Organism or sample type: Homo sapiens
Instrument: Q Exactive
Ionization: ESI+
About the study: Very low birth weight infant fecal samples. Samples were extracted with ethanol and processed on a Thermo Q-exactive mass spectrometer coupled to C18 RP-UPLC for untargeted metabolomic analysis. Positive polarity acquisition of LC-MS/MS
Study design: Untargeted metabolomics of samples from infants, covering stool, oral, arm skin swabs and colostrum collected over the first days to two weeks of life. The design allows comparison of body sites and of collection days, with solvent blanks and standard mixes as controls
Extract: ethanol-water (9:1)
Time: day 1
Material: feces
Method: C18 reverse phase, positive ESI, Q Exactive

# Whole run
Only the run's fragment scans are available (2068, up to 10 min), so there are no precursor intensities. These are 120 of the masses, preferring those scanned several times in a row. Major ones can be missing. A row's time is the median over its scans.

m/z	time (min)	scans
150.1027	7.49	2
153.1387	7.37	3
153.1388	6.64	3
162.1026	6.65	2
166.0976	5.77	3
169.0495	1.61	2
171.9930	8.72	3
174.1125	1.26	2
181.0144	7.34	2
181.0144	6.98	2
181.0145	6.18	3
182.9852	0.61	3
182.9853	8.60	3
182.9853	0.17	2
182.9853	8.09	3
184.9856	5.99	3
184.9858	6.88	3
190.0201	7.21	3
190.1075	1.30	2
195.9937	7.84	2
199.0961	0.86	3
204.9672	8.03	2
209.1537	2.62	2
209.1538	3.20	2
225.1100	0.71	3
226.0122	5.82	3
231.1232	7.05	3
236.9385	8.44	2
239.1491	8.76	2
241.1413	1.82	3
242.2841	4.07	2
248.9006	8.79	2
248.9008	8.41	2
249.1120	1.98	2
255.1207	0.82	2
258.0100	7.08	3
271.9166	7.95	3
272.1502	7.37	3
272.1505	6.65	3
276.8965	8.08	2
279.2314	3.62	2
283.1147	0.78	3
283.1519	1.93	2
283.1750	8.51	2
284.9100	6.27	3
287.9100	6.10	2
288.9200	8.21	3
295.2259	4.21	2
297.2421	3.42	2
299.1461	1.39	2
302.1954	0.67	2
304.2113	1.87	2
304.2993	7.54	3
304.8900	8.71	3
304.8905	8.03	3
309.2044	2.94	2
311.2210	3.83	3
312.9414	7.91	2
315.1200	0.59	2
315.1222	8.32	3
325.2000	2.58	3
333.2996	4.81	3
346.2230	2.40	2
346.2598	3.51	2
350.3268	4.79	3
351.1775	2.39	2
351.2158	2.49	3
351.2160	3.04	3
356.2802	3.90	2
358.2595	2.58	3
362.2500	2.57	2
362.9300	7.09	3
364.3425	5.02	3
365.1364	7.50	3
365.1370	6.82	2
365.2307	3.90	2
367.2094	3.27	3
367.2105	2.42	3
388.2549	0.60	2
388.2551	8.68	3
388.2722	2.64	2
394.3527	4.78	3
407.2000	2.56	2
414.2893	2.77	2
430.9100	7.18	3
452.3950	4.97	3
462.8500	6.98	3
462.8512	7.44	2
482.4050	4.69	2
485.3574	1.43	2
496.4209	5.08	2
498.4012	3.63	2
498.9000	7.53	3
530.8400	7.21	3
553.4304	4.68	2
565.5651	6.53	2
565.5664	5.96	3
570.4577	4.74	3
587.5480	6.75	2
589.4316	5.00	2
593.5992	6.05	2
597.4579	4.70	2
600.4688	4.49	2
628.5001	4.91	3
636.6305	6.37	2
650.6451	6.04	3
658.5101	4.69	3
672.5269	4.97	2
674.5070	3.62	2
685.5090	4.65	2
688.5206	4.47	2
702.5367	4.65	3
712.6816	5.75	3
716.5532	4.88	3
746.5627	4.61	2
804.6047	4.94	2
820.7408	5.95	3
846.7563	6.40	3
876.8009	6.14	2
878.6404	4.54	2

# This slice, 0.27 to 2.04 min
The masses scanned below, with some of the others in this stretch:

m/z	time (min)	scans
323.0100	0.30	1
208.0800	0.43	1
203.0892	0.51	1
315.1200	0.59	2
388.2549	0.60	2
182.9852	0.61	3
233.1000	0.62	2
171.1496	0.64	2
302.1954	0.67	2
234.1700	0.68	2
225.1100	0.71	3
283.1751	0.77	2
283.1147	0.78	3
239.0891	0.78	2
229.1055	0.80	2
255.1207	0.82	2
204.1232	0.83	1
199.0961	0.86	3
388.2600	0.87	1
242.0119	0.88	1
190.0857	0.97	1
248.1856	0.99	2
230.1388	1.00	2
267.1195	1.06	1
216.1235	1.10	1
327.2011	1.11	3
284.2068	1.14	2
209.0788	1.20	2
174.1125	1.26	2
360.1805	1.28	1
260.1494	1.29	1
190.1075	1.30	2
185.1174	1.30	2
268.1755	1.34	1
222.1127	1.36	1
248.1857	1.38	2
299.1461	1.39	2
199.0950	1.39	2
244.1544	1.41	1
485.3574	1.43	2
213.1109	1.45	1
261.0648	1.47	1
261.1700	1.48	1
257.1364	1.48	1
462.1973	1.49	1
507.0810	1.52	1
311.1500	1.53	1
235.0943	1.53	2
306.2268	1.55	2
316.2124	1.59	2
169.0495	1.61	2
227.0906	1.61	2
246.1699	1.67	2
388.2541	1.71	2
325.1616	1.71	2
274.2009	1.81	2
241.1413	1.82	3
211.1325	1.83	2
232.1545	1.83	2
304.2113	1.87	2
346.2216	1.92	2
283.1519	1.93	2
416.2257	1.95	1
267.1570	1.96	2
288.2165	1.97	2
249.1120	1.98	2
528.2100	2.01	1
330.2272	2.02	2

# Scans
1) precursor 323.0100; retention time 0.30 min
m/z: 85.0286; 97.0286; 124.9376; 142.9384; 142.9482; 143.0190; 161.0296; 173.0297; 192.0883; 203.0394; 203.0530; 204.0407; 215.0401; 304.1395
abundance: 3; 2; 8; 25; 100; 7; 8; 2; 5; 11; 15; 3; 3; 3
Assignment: Reads as inorganic or metal-containing ion.

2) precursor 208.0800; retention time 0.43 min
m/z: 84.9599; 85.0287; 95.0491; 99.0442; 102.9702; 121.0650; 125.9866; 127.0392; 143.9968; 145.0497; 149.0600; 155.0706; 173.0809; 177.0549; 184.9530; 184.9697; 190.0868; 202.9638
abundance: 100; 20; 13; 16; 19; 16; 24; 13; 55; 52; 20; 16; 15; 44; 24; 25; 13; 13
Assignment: Ion C7H14NO6+, likely [M+NH4]+ of C7H10O6; structure open. Some main peaks are unassigned, so the spectrum may be mixed.

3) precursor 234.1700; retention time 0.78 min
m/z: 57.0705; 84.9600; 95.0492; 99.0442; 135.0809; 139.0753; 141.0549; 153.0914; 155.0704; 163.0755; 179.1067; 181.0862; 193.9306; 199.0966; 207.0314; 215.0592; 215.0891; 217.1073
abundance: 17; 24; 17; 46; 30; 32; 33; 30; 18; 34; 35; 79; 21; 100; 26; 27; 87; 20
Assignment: Ion C11H24NO4+, likely [M+NH4]+ of C11H20O4; structure open. Some main peaks are unassigned, so the spectrum may be mixed.

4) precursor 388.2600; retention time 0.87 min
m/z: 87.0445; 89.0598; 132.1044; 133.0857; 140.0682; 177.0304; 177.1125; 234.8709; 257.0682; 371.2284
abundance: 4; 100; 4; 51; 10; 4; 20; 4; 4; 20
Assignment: Fragments with one fitting formula: 89.0598 C4H9O2+. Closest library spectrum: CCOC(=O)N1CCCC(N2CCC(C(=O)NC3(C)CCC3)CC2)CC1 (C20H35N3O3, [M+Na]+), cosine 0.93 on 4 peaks; too weak to name it.

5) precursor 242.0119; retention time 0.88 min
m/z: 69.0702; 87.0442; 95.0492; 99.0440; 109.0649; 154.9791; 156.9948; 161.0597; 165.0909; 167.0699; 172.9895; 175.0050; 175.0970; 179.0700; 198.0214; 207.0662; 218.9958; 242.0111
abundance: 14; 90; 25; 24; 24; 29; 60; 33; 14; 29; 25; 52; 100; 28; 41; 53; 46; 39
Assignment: Reads as iron adduct ion (FeC8H12NO4+).

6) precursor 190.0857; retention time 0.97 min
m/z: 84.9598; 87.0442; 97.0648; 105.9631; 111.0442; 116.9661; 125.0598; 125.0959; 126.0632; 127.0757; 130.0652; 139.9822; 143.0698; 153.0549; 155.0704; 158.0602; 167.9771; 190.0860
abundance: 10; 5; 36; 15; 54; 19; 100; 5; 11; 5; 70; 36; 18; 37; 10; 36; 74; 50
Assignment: Ion C11H12NO2+, likely [M+H]+ of C11H11NO2; structure open.
Fragment ions:
  87.0442 C4H7O2+
  97.0648 C6H9O+
  111.0442 C6H7O2+
  125.0598 C7H9O2+
  130.0652 C9H8N+
  158.0602 C10H8NO+
  190.0860 C11H12NO2+ precursor

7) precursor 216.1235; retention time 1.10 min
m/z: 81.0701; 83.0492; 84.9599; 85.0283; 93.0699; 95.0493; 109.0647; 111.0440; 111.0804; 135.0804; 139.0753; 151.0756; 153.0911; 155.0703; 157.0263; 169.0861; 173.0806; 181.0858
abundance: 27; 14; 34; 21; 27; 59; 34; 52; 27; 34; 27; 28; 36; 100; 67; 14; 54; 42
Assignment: Tentative composition C10H18NO4+.
Fragment ions:
  81.0701 C6H9+
  83.0492 C5H7O+
  85.0283 C4H5O2+
  93.0699 C7H9+
  95.0493 C6H7O+
  109.0647 C7H9O+
  111.0440 C6H7O2+
  111.0804 C7H11O+
  135.0804 C9H11O+
  139.0753 C8H11O2+
  151.0756 C9H11O2+
  153.0911 C9H13O2+
  155.0703 C8H11O3+
  169.0861 C9H13O3+
  173.0806 C8H13O4+
  181.0858 C10H13O3+

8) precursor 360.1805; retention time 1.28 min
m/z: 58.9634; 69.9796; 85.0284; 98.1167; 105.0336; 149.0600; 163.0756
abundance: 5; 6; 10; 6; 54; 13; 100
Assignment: Tentative composition C20H26NO5+.
Fragment ions:
  85.0284 C4H5O2+
  105.0336 C7H5O+
  149.0600 C9H9O2+
  163.0756 C10H11O2+
Candidates for C20H22O5 [M+NH4]+, with the chance of each:
  Di(propylene glycol) dibenzoate, CC(COCC(C)OC(=O)c1ccccc1)OC(=O)c1ccccc1 0.29
  2-(2-benzoyloxypropoxy)propyl benzoate, CC(COC(=O)c1ccccc1)OCC(C)OC(=O)c1ccccc1 0.19
  2-(1-benzoyloxypropan-2-yloxy)propyl benzoate, CC(COC(=O)c1ccccc1)OC(C)COC(=O)c1ccccc1 0.06
  3-(3-benzoyloxypropoxy)propyl benzoate, O=C(OCCCOCCCOC(=O)c1ccccc1)c1ccccc1 0.04
  something else 0.42

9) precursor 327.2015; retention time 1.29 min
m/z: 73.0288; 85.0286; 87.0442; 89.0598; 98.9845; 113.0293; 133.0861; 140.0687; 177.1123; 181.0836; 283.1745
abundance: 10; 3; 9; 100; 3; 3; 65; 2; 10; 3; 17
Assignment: [M+H]+ of C14H30O8; best candidate, uncertain: heptaethylene glycol, OCCOCCOCCOCCOCCOCCOCCO. Likely class: Organooxygen compounds.
Fragment ions:
  73.0288 C3H5O2+
  87.0442 C4H7O2+
  89.0598 C4H9O2+
  133.0861 C6H13O3+
  177.1123 C8H17O4+
  283.1745 C12H27O7+
Candidates for C14H30O8 [M+H]+, with the chance of each:
  heptaethylene glycol, OCCOCCOCCOCCOCCOCCOCCO 0.59
  something else 0.41

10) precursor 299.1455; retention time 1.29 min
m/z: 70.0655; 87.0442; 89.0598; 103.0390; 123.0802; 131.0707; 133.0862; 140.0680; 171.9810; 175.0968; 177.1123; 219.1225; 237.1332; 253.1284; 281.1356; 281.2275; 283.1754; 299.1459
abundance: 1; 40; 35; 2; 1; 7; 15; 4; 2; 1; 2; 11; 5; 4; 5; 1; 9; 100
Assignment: Tentative composition C13H24NaO6+. This scan alone may not settle the call.
Fragment ions:
  87.0442 C4H7O2+
  89.0598 C4H9O2+
  103.0390 C4H7O3+
  131.0707 C6H11O3+
  133.0862 C6H13O3+
  177.1123 C8H17O4+
  219.1225 C10H19O5+
  237.1332 C10H21O6+
  281.1356 C13H22NaO5+
  299.1459 C13H24NaO6+ precursor

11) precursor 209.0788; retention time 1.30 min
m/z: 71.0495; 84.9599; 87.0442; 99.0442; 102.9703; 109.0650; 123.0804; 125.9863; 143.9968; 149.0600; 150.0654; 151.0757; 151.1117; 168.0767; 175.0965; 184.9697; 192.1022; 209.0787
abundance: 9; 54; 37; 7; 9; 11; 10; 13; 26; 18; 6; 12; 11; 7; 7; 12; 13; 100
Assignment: Composition C9H14NaO4+; not identified further. Another ion of the same compound would help confirm this.

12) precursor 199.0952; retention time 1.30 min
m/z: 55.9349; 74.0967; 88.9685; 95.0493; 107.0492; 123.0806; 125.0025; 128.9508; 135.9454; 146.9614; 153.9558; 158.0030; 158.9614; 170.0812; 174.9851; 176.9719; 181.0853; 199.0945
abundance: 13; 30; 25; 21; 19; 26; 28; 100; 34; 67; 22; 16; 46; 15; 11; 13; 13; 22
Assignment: Composition C10H15O4+; not identified further. This scan alone may not settle the call. Some main peaks are unassigned, so the spectrum may be mixed.

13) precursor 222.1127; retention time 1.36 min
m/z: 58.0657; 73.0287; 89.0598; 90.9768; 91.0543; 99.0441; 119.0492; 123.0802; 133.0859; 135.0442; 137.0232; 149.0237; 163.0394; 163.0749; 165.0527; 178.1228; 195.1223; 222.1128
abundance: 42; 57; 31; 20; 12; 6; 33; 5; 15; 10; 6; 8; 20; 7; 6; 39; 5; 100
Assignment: Tentative composition C12H16NO3+.
Fragment ions:
  58.0657 C3H8N+
  73.0287 C3H5O2+
  91.0543 C7H7+
  99.0441 C5H7O2+
  119.0492 C8H7O+
  123.0802 C8H11O+
  135.0442 C8H7O2+
  137.0232 C7H5O3+
  149.0237 C8H5O3+
  163.0394 C9H7O3+
  163.0749 C10H11O2+
  178.1228 C11H16NO+
  222.1128 C12H16NO3+ precursor

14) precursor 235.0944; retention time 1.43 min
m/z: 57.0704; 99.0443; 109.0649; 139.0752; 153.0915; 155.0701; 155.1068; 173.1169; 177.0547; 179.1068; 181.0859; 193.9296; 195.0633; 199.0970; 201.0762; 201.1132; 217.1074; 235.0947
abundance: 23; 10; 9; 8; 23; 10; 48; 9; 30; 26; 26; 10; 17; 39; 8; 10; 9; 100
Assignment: Ion C11H16NaO4+, likely [M+Na]+ of C11H16O4; structure open. This scan alone may not settle the call.
Fragment ions:
  57.0704 C4H9+
  99.0443 C5H7O2+
  109.0649 C7H9O+
  139.0752 C8H11O2+
  153.0915 C9H13O2+
  155.0701 C8H11O3+
  155.1068 C9H15O2+
  181.0859 C10H13O3+
  195.0633 C8H12NaO4+
  199.0970 C10H15O4+
  235.0947 C11H16NaO4+ precursor

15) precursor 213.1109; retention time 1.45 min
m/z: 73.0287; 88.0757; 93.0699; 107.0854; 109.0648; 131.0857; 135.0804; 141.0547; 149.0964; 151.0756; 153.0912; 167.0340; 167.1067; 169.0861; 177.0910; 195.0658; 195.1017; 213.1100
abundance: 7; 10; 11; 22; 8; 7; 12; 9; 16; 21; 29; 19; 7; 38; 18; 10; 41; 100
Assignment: Losses from the precursor: 2 H2O to 177.0910, CH2O2 to 167.1067. Fragments with one fitting formula: 107.0854 C8H11+, 93.0699 C7H9+, 88.0757 C4H10NO+, 73.0287 C3H5O2+.

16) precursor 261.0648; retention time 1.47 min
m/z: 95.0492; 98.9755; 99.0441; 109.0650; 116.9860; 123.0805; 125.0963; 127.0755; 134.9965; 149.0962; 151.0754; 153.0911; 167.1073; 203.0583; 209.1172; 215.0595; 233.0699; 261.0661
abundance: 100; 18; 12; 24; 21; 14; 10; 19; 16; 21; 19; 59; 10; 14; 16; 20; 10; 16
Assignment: Reads as calcium adduct ion (CaC9H17O6+).

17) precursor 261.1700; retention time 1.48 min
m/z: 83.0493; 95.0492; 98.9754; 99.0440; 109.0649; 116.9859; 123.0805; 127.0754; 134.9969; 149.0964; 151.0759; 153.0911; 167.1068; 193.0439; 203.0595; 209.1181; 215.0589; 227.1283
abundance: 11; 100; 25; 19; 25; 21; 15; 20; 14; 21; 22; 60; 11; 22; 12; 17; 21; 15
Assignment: Tentative composition C13H25O5+.
Fragment ions:
  83.0493 C5H7O+
  95.0492 C6H7O+
  99.0440 C5H7O2+
  109.0649 C7H9O+
  123.0805 C8H11O+
  127.0754 C7H11O2+
  149.0964 C10H13O+
  167.1068 C10H15O2+
  209.1181 C12H17O3+
  227.1283 C12H19O4+

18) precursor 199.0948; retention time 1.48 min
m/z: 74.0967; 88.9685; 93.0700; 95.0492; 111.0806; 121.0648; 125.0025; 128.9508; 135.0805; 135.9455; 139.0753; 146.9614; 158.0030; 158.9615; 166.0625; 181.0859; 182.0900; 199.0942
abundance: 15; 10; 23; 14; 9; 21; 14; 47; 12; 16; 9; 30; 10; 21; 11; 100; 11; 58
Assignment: Fragments with one fitting formula: 93.0700 C7H9+.

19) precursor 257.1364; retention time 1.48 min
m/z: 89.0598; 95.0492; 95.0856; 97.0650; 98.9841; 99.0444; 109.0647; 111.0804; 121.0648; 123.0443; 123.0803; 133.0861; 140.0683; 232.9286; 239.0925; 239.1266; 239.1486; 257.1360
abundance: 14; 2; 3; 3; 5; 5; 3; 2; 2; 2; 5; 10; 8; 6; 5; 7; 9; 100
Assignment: Losses from the precursor: H2O to 239.1266. Fragments with one fitting formula: 95.0856 C7H11+, 89.0598 C4H9O2+.

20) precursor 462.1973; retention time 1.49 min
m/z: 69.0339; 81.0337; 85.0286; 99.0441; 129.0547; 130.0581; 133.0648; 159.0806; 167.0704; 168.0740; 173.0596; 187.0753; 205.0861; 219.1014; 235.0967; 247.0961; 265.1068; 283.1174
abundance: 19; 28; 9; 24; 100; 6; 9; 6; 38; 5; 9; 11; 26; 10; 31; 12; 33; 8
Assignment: Ion C20H32NO11+, likely [M+NH4]+ of C20H28O11; structure open.
Fragment ions:
  69.0339 C4H5O+
  81.0337 C5H5O+
  85.0286 C4H5O2+
  99.0441 C5H7O2+
  129.0547 C6H9O3+
  133.0648 C9H9O+
  159.0806 C11H11O+
  167.0704 C9H11O3+
  173.0596 C11H9O2+
  187.0753 C12H11O2+
  205.0861 C12H13O3+
  219.1014 C13H15O3+
  235.0967 C13H15O4+
  247.0961 C14H15O4+
  265.1068 C14H17O5+
  283.1174 C14H19O6+

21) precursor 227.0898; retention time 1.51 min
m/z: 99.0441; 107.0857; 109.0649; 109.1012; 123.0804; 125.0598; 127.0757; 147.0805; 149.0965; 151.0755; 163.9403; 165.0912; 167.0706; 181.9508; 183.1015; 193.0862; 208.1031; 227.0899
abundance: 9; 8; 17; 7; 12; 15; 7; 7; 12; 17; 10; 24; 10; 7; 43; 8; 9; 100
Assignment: Ion C11H15O5+, likely [M+H]+ of C11H14O5; structure open. This scan alone may not settle the call.
Fragment ions:
  99.0441 C5H7O2+
  107.0857 C8H11+
  109.0649 C7H9O+
  109.1012 C8H13+
  123.0804 C8H11O+
  125.0598 C7H9O2+
  127.0757 C7H11O2+
  147.0805 C10H11O+
  149.0965 C10H13O+
  151.0755 C9H11O2+
  165.0912 C10H13O2+
  167.0706 C9H11O3+
  183.1015 C10H15O3+
  227.0899 C11H15O5+ precursor
Candidates for C11H14O5 [M+H]+, with the chance of each:
  4-(1,3-dihydroxypropan-2-yloxy)-3-methoxybenzaldehyde, COc1cc(C=O)ccc1OC(CO)CO 0.12
  2-(4-hydroxy-3-methoxyphenyl)-1,3-dioxan-5-ol, COc1cc(C2OCC(O)CO2)ccc1O 0.03
  something else 0.85

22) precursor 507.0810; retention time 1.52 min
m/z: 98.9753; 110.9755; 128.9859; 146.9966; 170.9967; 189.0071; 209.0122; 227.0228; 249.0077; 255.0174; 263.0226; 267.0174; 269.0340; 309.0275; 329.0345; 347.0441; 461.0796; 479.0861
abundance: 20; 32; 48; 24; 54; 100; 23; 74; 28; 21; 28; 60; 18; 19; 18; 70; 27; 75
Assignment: Reads as metal adduct ion.

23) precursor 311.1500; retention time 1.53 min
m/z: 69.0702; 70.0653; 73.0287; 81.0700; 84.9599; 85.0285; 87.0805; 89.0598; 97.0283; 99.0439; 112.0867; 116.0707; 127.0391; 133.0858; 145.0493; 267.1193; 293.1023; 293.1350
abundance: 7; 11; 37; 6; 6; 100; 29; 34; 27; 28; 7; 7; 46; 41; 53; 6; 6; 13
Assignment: Fragments with one fitting formula: 116.0707 C5H10NO2+, 89.0598 C4H9O2+, 85.0285 C4H5O2+, 81.0700 C6H9+, 73.0287 C3H5O2+, 70.0653 C4H8N+, 69.0702 C5H9+.

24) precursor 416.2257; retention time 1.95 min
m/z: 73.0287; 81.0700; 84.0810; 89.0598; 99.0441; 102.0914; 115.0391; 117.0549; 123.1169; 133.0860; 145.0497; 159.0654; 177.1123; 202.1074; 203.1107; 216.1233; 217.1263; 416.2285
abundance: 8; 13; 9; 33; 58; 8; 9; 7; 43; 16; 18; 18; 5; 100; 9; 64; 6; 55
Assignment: Tentative composition C20H34NO8+.
Fragment ions:
  73.0287 C3H5O2+
  81.0700 C6H9+
  84.0810 C5H10N+
  89.0598 C4H9O2+
  99.0441 C5H7O2+
  102.0914 C5H12NO+
  115.0391 C5H7O3+
  117.0549 C5H9O3+
  123.1169 C9H15+
  133.0860 C6H13O3+
  145.0497 C6H9O4+
  159.0654 C7H11O4+
  177.1123 C8H17O4+
  202.1074 C9H16NO4+
  216.1233 C10H18NO4+
  416.2285 C20H34NO8+ precursor

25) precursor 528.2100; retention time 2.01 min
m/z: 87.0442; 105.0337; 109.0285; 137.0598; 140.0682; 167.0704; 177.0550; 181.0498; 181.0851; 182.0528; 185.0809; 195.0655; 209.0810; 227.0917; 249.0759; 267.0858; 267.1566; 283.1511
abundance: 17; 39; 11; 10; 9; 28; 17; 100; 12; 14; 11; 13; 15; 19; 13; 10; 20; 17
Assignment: Tentative composition C24H34NO12+. This scan alone may not settle the call.
Fragment ions:
  87.0442 C4H7O2+
  105.0337 C7H5O+
  109.0285 C6H5O2+
  137.0598 C8H9O2+
  167.0704 C9H11O3+
  177.0550 C10H9O3+
  181.0498 C9H9O4+
  181.0851 C10H13O3+
  185.0809 C9H13O4+
  195.0655 C10H11O4+
  209.0810 C11H13O4+
  227.0917 C11H15O5+
  249.0759 C13H13O5+
  267.0858 C13H15O6+

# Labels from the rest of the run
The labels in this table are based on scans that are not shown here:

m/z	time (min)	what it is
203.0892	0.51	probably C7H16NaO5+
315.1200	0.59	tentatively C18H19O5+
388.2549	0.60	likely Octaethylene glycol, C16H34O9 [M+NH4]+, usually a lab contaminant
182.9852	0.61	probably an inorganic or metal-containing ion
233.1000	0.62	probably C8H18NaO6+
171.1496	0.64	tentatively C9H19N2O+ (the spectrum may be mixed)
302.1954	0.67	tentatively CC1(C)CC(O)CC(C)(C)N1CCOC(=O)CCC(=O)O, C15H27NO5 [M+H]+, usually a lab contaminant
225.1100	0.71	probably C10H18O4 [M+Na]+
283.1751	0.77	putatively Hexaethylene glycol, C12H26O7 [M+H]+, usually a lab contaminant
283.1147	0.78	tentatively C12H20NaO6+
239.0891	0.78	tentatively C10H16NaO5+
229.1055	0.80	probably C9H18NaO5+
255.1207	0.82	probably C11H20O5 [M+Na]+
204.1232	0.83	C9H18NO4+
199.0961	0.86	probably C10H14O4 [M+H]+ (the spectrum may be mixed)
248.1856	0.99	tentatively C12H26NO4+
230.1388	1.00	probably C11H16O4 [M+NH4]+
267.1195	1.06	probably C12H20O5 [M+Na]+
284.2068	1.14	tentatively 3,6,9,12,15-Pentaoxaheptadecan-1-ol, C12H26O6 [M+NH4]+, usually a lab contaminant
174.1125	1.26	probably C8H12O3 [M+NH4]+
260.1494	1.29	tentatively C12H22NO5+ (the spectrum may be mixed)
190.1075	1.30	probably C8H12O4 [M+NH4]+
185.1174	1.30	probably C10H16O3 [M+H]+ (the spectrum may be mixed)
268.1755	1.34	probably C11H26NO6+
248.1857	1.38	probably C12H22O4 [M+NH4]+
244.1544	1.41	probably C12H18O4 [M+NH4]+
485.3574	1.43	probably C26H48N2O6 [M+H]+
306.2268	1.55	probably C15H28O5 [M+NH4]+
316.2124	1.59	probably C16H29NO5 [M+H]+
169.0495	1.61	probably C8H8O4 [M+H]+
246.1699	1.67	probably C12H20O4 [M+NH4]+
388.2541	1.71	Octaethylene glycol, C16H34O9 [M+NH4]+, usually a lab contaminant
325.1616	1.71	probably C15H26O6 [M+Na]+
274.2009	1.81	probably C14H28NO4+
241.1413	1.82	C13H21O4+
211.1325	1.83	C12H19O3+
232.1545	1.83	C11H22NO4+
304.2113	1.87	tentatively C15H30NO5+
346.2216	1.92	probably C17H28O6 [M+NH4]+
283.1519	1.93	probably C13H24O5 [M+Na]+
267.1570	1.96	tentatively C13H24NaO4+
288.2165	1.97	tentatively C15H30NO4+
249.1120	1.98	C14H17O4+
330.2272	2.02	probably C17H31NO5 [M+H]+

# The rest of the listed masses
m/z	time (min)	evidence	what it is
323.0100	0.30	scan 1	probably an inorganic or metal-containing ion
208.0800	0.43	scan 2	probably C7H10O6 [M+NH4]+ (the spectrum may be mixed)
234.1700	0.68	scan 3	probably C11H20O4 [M+NH4]+ (the spectrum may be mixed)
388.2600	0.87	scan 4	unknown
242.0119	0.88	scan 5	probably an iron adduct ion
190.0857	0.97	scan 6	probably C11H11NO2 [M+H]+
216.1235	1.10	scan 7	tentatively C10H18NO4+
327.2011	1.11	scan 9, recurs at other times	tentatively heptaethylene glycol, C14H30O8 [M+H]+, usually a lab contaminant (perhaps background, or a peak's tail)
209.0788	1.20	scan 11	probably C9H14NaO4+
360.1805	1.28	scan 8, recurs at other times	tentatively C20H26NO5+ (perhaps background, or a peak's tail)
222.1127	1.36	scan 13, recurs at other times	tentatively C12H16NO3+ (perhaps background, or a peak's tail)
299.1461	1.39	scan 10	tentatively C13H24NaO6+
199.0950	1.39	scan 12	probably C10H15O4+ (the spectrum may be mixed)
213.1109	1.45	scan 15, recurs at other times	unknown (perhaps background, or a peak's tail)
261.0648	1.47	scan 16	probably a calcium adduct ion
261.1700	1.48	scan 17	tentatively C13H25O5+
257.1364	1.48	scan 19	unknown
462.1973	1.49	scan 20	probably C20H28O11 [M+NH4]+
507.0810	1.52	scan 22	probably a metal adduct ion
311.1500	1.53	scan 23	unknown
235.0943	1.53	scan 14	probably C11H16O4 [M+Na]+
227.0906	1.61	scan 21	probably C11H14O5 [M+H]+
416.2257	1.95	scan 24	tentatively C20H34NO8+
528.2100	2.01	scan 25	tentatively C24H34NO12+